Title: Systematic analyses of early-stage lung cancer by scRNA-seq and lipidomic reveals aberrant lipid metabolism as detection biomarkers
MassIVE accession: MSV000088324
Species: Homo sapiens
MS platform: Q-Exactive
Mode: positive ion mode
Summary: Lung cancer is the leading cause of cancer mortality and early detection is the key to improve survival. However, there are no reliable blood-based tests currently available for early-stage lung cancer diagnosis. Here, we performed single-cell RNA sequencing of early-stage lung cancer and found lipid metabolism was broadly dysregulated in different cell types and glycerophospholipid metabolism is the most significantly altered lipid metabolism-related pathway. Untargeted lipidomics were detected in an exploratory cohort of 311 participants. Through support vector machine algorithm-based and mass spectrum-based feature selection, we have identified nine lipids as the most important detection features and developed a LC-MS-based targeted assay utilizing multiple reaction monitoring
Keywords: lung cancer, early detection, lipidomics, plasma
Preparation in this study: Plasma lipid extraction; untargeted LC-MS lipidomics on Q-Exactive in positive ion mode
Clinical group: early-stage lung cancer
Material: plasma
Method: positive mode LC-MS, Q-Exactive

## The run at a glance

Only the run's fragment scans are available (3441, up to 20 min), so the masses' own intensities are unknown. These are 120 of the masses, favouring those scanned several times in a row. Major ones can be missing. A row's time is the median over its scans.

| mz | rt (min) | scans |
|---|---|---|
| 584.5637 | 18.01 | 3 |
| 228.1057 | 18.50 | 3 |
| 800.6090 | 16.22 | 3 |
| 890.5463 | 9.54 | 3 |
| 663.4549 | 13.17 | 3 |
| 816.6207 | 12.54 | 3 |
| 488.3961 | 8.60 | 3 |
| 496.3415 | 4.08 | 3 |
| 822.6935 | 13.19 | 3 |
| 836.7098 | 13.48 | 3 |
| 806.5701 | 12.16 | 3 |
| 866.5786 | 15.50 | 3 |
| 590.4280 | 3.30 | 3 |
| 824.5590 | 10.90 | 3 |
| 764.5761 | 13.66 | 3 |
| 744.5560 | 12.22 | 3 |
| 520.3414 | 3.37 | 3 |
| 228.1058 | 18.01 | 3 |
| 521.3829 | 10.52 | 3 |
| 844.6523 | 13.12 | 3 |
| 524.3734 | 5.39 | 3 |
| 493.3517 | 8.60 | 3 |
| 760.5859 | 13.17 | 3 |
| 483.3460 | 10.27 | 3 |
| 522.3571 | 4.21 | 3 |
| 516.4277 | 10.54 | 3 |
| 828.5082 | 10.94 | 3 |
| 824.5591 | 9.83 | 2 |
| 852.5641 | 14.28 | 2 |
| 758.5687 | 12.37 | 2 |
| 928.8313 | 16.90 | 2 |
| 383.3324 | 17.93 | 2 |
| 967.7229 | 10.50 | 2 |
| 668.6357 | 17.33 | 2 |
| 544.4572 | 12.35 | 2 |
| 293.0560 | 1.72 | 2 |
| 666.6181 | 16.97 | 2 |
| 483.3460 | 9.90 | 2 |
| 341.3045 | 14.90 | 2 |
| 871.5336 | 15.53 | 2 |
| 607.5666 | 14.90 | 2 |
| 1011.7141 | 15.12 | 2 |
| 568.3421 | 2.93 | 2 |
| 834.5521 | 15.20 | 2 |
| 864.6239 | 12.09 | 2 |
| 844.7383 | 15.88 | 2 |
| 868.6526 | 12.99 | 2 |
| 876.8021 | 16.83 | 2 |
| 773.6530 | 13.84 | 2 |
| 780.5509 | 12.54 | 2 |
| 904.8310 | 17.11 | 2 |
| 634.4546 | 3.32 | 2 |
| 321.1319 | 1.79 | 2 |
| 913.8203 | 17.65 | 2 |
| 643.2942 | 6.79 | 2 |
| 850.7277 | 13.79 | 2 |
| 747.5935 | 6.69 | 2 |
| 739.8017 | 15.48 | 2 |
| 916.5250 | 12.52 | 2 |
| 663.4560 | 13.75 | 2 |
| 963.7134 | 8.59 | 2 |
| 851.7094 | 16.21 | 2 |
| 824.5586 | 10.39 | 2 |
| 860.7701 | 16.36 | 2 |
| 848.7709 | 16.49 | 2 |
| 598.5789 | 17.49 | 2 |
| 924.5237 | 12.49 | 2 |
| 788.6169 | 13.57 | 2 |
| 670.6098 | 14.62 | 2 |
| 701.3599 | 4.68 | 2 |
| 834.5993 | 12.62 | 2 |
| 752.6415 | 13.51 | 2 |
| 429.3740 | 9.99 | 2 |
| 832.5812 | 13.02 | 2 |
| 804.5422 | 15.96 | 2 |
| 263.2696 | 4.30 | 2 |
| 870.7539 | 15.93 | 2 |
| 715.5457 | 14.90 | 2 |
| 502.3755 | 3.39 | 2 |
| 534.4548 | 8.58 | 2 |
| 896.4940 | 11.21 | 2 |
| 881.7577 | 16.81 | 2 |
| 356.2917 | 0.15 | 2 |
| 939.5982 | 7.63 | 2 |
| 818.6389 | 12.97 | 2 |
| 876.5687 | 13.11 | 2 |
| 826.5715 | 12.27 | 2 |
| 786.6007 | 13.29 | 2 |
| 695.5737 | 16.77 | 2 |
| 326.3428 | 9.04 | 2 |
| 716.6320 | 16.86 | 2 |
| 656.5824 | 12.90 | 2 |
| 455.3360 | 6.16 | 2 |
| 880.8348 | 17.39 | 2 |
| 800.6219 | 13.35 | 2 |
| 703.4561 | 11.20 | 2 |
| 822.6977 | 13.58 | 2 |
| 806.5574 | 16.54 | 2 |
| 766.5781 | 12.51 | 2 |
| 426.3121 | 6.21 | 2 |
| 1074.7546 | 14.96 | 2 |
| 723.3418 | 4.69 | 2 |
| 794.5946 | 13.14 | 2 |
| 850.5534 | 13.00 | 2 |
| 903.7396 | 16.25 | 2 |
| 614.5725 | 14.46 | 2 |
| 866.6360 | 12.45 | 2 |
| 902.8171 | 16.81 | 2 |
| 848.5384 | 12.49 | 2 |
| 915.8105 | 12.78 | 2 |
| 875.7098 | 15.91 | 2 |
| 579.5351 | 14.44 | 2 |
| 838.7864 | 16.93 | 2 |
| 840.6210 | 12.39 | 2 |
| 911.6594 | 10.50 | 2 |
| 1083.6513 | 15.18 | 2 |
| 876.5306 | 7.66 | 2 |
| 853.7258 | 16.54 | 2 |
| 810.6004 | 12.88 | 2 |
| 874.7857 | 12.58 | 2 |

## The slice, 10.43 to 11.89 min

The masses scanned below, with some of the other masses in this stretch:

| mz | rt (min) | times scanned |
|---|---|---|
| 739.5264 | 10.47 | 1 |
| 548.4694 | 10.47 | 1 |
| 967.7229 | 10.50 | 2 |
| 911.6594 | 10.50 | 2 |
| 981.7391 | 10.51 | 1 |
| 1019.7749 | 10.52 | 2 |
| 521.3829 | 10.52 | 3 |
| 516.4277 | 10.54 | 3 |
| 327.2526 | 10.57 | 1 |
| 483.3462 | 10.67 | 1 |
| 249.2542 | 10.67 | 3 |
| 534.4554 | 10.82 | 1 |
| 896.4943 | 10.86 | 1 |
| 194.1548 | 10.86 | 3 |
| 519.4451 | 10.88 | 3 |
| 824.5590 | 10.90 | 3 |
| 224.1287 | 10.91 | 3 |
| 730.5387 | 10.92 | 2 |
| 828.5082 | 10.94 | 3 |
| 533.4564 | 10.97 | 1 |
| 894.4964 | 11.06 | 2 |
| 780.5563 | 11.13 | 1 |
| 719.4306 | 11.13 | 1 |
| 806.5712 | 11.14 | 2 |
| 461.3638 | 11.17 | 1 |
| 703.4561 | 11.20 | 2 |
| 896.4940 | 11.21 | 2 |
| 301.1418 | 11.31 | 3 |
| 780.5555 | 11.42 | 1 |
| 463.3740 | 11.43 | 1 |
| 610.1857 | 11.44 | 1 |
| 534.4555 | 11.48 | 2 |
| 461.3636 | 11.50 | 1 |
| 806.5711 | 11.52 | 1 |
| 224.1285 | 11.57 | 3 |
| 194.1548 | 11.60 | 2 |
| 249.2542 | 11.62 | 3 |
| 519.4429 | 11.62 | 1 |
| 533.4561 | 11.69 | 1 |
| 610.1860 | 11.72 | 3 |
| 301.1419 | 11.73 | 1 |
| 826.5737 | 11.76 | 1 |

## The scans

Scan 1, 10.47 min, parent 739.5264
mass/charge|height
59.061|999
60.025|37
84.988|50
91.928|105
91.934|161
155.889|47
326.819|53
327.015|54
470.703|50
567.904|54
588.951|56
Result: Tentative composition C44H71N2O7+. This ion alone may not settle the call. Confidence 0.81.
Peak formulas, by exact mass: m/z 59.061 C2H7N2+

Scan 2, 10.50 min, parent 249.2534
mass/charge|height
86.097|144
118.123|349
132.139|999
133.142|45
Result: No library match. No confident formula. Small ions: 132.139 C7H18NO+, 118.123 C6H16NO+.

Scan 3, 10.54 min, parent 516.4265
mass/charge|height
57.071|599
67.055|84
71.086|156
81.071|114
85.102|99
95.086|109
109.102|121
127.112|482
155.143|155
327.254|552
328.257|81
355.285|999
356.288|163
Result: C29H58NO6+; most likely C29H54O6 as [M+NH4]+. No structure assigned. Confidence 0.98. Likely class: Glycerolipids.
Peak formulas, by exact mass: m/z 57.071 C4H9+; m/z 67.055 C5H7+; m/z 71.086 C5H11+; m/z 81.071 C6H9+; m/z 85.102 C6H13+; m/z 95.086 C7H11+; m/z 109.102 C8H13+; m/z 127.112 C8H15O+; m/z 155.143 C10H19O+; m/z 327.254 C19H35O4+; m/z 355.285 C21H39O4+

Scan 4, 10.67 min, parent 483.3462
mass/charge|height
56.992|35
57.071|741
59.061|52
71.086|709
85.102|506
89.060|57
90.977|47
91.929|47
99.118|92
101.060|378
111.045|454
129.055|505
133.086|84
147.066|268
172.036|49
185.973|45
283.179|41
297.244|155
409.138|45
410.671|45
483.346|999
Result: Tentatively 2-O-(8-methylnonyl) 1-O-undecyl benzene-1,2-dicarboxylate, CCCCCCCCCCCOC(=O)c1ccccc1C(=O)OCCCCCCCC(C)C or a related isomer (C29H48O4, [M+Na]+). This ion alone may not settle the call. Confidence 0.51.
Peak formulas, by exact mass: m/z 57.071 C4H9+; m/z 71.086 C5H11+; m/z 85.102 C6H13+; m/z 99.118 C7H15+; m/z 101.060 C5H9O2+; m/z 111.045 C6H7O2+; m/z 129.055 C6H9O3+; m/z 147.066 C6H11O4+; m/z 297.244 C18H33O3+; m/z 483.346 precursor

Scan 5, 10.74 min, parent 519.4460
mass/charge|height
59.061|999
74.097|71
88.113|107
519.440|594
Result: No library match. No confident formula. Small ions: 88.113 C5H14N+, 74.097 C4H12N+, 59.061 C2H7N2+.

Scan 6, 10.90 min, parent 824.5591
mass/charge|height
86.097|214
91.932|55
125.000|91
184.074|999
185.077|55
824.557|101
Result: Likely the lipid PC 36:2 (C44H84NO8P, [M+K]+). This ion alone may not settle the call. Confidence 0.71.
Peak formulas, by exact mass: m/z 86.097 C5H12N+; m/z 824.557 precursor

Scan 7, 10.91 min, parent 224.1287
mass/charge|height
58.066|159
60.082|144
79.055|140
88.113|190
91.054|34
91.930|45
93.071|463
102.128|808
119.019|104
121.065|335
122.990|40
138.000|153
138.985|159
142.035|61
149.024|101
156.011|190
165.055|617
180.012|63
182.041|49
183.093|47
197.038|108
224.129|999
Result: Composition C12H18NO3+; not identified further. Confidence 1.00.
Peak formulas, by exact mass: m/z 58.066 C3H8N+; m/z 60.082 C3H10N+; m/z 79.055 C6H7+; m/z 88.113 C5H14N+; m/z 91.054 C7H7+; m/z 93.071 C7H9+; m/z 121.065 C8H9O+; m/z 165.055 C9H9O3+ (C3H9N lost); m/z 224.129 precursor

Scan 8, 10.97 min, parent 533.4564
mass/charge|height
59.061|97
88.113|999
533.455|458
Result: Composition C32H62NaO4+; not identified further. This ion alone may not settle the call. Much of the strong signal is not assigned to this ion.

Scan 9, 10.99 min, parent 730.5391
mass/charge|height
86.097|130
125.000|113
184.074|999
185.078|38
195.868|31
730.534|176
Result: Lipid: PC 32:2 (C40H76NO8P, [M+H]+). Sum composition; the individual chains are not resolved.
Peak formulas, by exact mass: m/z 86.097 C5H12N+; m/z 125.000 C2H6O4P+; m/z 184.074 C5H15NO4P+; m/z 730.534 precursor

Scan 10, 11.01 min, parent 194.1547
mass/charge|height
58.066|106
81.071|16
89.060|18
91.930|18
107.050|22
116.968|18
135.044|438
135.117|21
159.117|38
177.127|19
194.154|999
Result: C12H20NO+; most likely C12H19NO as [M+H]+. No structure assigned.

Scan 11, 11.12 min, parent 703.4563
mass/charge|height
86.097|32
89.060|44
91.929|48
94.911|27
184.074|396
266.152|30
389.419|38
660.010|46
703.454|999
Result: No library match. No confident formula. Small ions: 89.060 C4H9O2+, 86.097 C5H12N+.

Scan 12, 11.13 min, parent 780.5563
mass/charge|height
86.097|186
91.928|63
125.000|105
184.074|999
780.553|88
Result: [M+H]+ of PC 36:5, C44H78NO8P (rule-based lipid annotation). Sum composition; the individual chains are not resolved.
Peak formulas, by exact mass: m/z 86.097 C5H12N+; m/z 125.000 C2H6O4P+; m/z 184.074 C5H15NO4P+; m/z 780.553 precursor

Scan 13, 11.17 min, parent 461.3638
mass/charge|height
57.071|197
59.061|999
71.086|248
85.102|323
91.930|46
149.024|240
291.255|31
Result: Composition C29H49O4+; not identified further. This scan alone may not settle the call. Confidence 0.94.
Peak formulas, by exact mass: m/z 57.071 C4H9+; m/z 71.086 C5H11+; m/z 85.102 C6H13+; m/z 149.024 C8H5O3+

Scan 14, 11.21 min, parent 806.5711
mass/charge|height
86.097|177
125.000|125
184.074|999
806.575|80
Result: PC 38:6, C46H80NO8P, [M+H]+; phosphatidylcholine by its class-specific fragments.
Peak formulas, by exact mass: m/z 86.097 C5H12N+; m/z 125.000 C2H6O4P+; m/z 184.074 C5H15NO4P+; m/z 806.575 precursor

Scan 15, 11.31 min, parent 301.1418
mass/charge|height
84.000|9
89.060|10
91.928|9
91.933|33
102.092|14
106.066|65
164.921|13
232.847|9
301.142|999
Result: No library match. No confident formula. Small ions: 106.066 C7H8N+, 89.060 C4H9O2+. Commonly read as 89.060 (polyethylene glycol unit), though other structures fit.

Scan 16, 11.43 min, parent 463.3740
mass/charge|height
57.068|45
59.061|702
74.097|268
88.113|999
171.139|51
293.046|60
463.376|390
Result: Composition C27H52NaO4+; not identified further. This ion alone may not settle the call. Much of the strong signal is not assigned to this ion.

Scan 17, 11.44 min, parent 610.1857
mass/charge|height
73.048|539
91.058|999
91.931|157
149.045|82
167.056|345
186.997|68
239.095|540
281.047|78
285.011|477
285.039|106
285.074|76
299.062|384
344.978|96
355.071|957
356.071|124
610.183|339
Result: Likely siloxane background ion. Confidence 0.95.

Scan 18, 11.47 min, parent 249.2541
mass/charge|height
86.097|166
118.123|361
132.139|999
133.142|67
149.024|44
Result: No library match. No confident formula. Small ions: 132.139 C7H18NO+, 118.123 C6H16NO+.

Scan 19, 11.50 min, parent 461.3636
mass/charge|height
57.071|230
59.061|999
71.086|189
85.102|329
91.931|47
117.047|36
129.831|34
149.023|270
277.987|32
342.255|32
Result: Composition C29H49O4+; not identified further. This scan alone may not settle the call. Confidence 0.94.
Peak formulas, by exact mass: m/z 57.071 C4H9+; m/z 71.086 C5H11+; m/z 85.102 C6H13+; m/z 149.023 C8H5O3+

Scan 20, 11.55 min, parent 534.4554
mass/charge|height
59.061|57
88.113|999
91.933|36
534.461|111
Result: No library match. No confident formula. Small ions: 88.113 C5H14N+, 59.061 C2H7N2+.

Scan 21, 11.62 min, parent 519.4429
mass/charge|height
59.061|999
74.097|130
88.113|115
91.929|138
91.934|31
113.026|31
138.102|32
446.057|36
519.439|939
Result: Tentative composition C31H60NaO4+. This ion alone may not settle the call. Much of the strong signal is not assigned to this ion.

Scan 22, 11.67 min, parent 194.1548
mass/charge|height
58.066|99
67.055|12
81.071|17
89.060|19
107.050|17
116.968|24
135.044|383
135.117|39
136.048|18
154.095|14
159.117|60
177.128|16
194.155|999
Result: C12H20NO+; most likely C12H19NO as [M+H]+. No structure assigned.

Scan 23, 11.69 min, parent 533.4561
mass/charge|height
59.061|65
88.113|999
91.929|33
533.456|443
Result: Composition C32H62NaO4+; not identified further. This ion alone may not settle the call. Much of the strong signal is not assigned to this ion.

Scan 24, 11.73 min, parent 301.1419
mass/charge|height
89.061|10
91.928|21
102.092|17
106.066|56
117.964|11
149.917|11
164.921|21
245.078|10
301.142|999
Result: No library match. No confident formula. Small ions: 106.066 C7H8N+, 89.061 C4H9O2+. Commonly read as 89.061 (polyethylene glycol unit), though other structures fit.

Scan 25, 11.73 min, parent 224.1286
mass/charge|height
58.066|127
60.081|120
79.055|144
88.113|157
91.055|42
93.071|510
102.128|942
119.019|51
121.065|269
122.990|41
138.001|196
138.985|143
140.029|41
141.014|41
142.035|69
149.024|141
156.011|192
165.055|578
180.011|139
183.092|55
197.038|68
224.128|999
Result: Composition C12H18NO3+; not identified further. Confidence 1.00.
Peak formulas, by exact mass: m/z 58.066 C3H8N+; m/z 60.081 C3H10N+; m/z 79.055 C6H7+; m/z 88.113 C5H14N+; m/z 91.055 C7H7+; m/z 93.071 C7H9+; m/z 121.065 C8H9O+; m/z 165.055 C9H9O3+ (C3H9N lost); m/z 224.128 precursor

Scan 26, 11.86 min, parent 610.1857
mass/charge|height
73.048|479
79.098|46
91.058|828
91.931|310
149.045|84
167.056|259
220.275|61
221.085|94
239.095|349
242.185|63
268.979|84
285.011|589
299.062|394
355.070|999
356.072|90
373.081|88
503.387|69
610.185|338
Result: Likely siloxane background ion. Confidence 0.95.

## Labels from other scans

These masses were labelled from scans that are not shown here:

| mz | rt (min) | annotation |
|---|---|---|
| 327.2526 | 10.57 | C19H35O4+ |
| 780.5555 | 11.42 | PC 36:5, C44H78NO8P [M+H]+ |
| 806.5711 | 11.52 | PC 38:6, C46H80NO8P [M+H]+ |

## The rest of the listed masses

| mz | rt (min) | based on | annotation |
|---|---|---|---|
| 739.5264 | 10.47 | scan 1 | tentatively C44H71N2O7+ |
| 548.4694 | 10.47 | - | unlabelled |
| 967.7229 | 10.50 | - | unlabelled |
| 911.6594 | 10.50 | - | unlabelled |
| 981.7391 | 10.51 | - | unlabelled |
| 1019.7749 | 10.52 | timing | probably [2M+Na]+ of the molecule that gives 516.4277 (C29H54O6) |
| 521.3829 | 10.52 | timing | probably [M+Na]+ of the molecule that gives 516.4277 (C29H54O6) |
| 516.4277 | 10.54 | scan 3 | probably C29H54O6 [M+NH4]+ |
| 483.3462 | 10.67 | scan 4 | tentatively 2-O-(8-methylnonyl) 1-O-undecyl benzene-1,2-dicarboxylate or an isomer, C29H48O4 [M+Na]+, usually a lab contaminant |
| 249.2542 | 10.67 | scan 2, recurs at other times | unlabelled (perhaps background, or a peak's tail) |
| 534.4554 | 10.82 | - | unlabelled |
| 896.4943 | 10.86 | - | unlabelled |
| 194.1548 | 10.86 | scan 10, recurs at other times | probably C12H19NO [M+H]+ (perhaps background, or a peak's tail) |
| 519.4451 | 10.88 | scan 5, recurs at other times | unlabelled (perhaps background, or a peak's tail) |
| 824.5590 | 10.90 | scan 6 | likely PC 36:2, C44H84NO8P [M+K]+ |
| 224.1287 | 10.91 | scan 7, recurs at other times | C12H18NO3+ (perhaps background, or a peak's tail) |
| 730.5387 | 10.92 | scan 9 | PC 32:2, C40H76NO8P [M+H]+ |
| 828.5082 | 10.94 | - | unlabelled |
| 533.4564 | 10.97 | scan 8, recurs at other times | probably C32H62NaO4+ (the spectrum may be mixed) (perhaps background, or a peak's tail) |
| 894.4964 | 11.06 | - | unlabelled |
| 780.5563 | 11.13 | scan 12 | PC 36:5, C44H78NO8P [M+H]+ |
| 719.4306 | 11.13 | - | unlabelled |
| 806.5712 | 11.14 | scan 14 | PC 38:6, C46H80NO8P [M+H]+ |
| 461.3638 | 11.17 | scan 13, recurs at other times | probably C29H49O4+ (perhaps background, or a peak's tail) |
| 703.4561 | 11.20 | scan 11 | unlabelled |
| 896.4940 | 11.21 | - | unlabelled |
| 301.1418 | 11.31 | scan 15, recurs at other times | unlabelled (perhaps background, or a peak's tail) |
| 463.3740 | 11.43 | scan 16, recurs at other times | probably C27H52NaO4+ (the spectrum may be mixed) (perhaps background, or a peak's tail) |
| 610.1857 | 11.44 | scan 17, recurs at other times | probably a siloxane background ion (perhaps background, or a peak's tail) |
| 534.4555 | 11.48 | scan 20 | unlabelled |
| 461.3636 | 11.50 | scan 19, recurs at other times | probably C29H49O4+ (perhaps background, or a peak's tail) |
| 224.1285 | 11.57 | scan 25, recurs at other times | C12H18NO3+ (perhaps background, or a peak's tail) |
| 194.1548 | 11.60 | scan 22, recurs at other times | probably C12H19NO [M+H]+ (perhaps background, or a peak's tail) |
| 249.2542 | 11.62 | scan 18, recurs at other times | unlabelled (perhaps background, or a peak's tail) |
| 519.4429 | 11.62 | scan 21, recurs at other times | tentatively C31H60NaO4+ (the spectrum may be mixed) (perhaps background, or a peak's tail) |
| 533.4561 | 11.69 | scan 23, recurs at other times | probably C32H62NaO4+ (the spectrum may be mixed) (perhaps background, or a peak's tail) |
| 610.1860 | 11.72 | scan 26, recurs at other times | probably a siloxane background ion (perhaps background, or a peak's tail) |
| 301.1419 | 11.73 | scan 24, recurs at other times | unlabelled (perhaps background, or a peak's tail) |
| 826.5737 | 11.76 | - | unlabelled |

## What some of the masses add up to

- At 10.54 min, 3 masses probably come from one molecule, C29H54O6: 516.4277 [M+NH4]+, 521.3829 [M+Na]+ and 1019.7749 [2M+Na]+.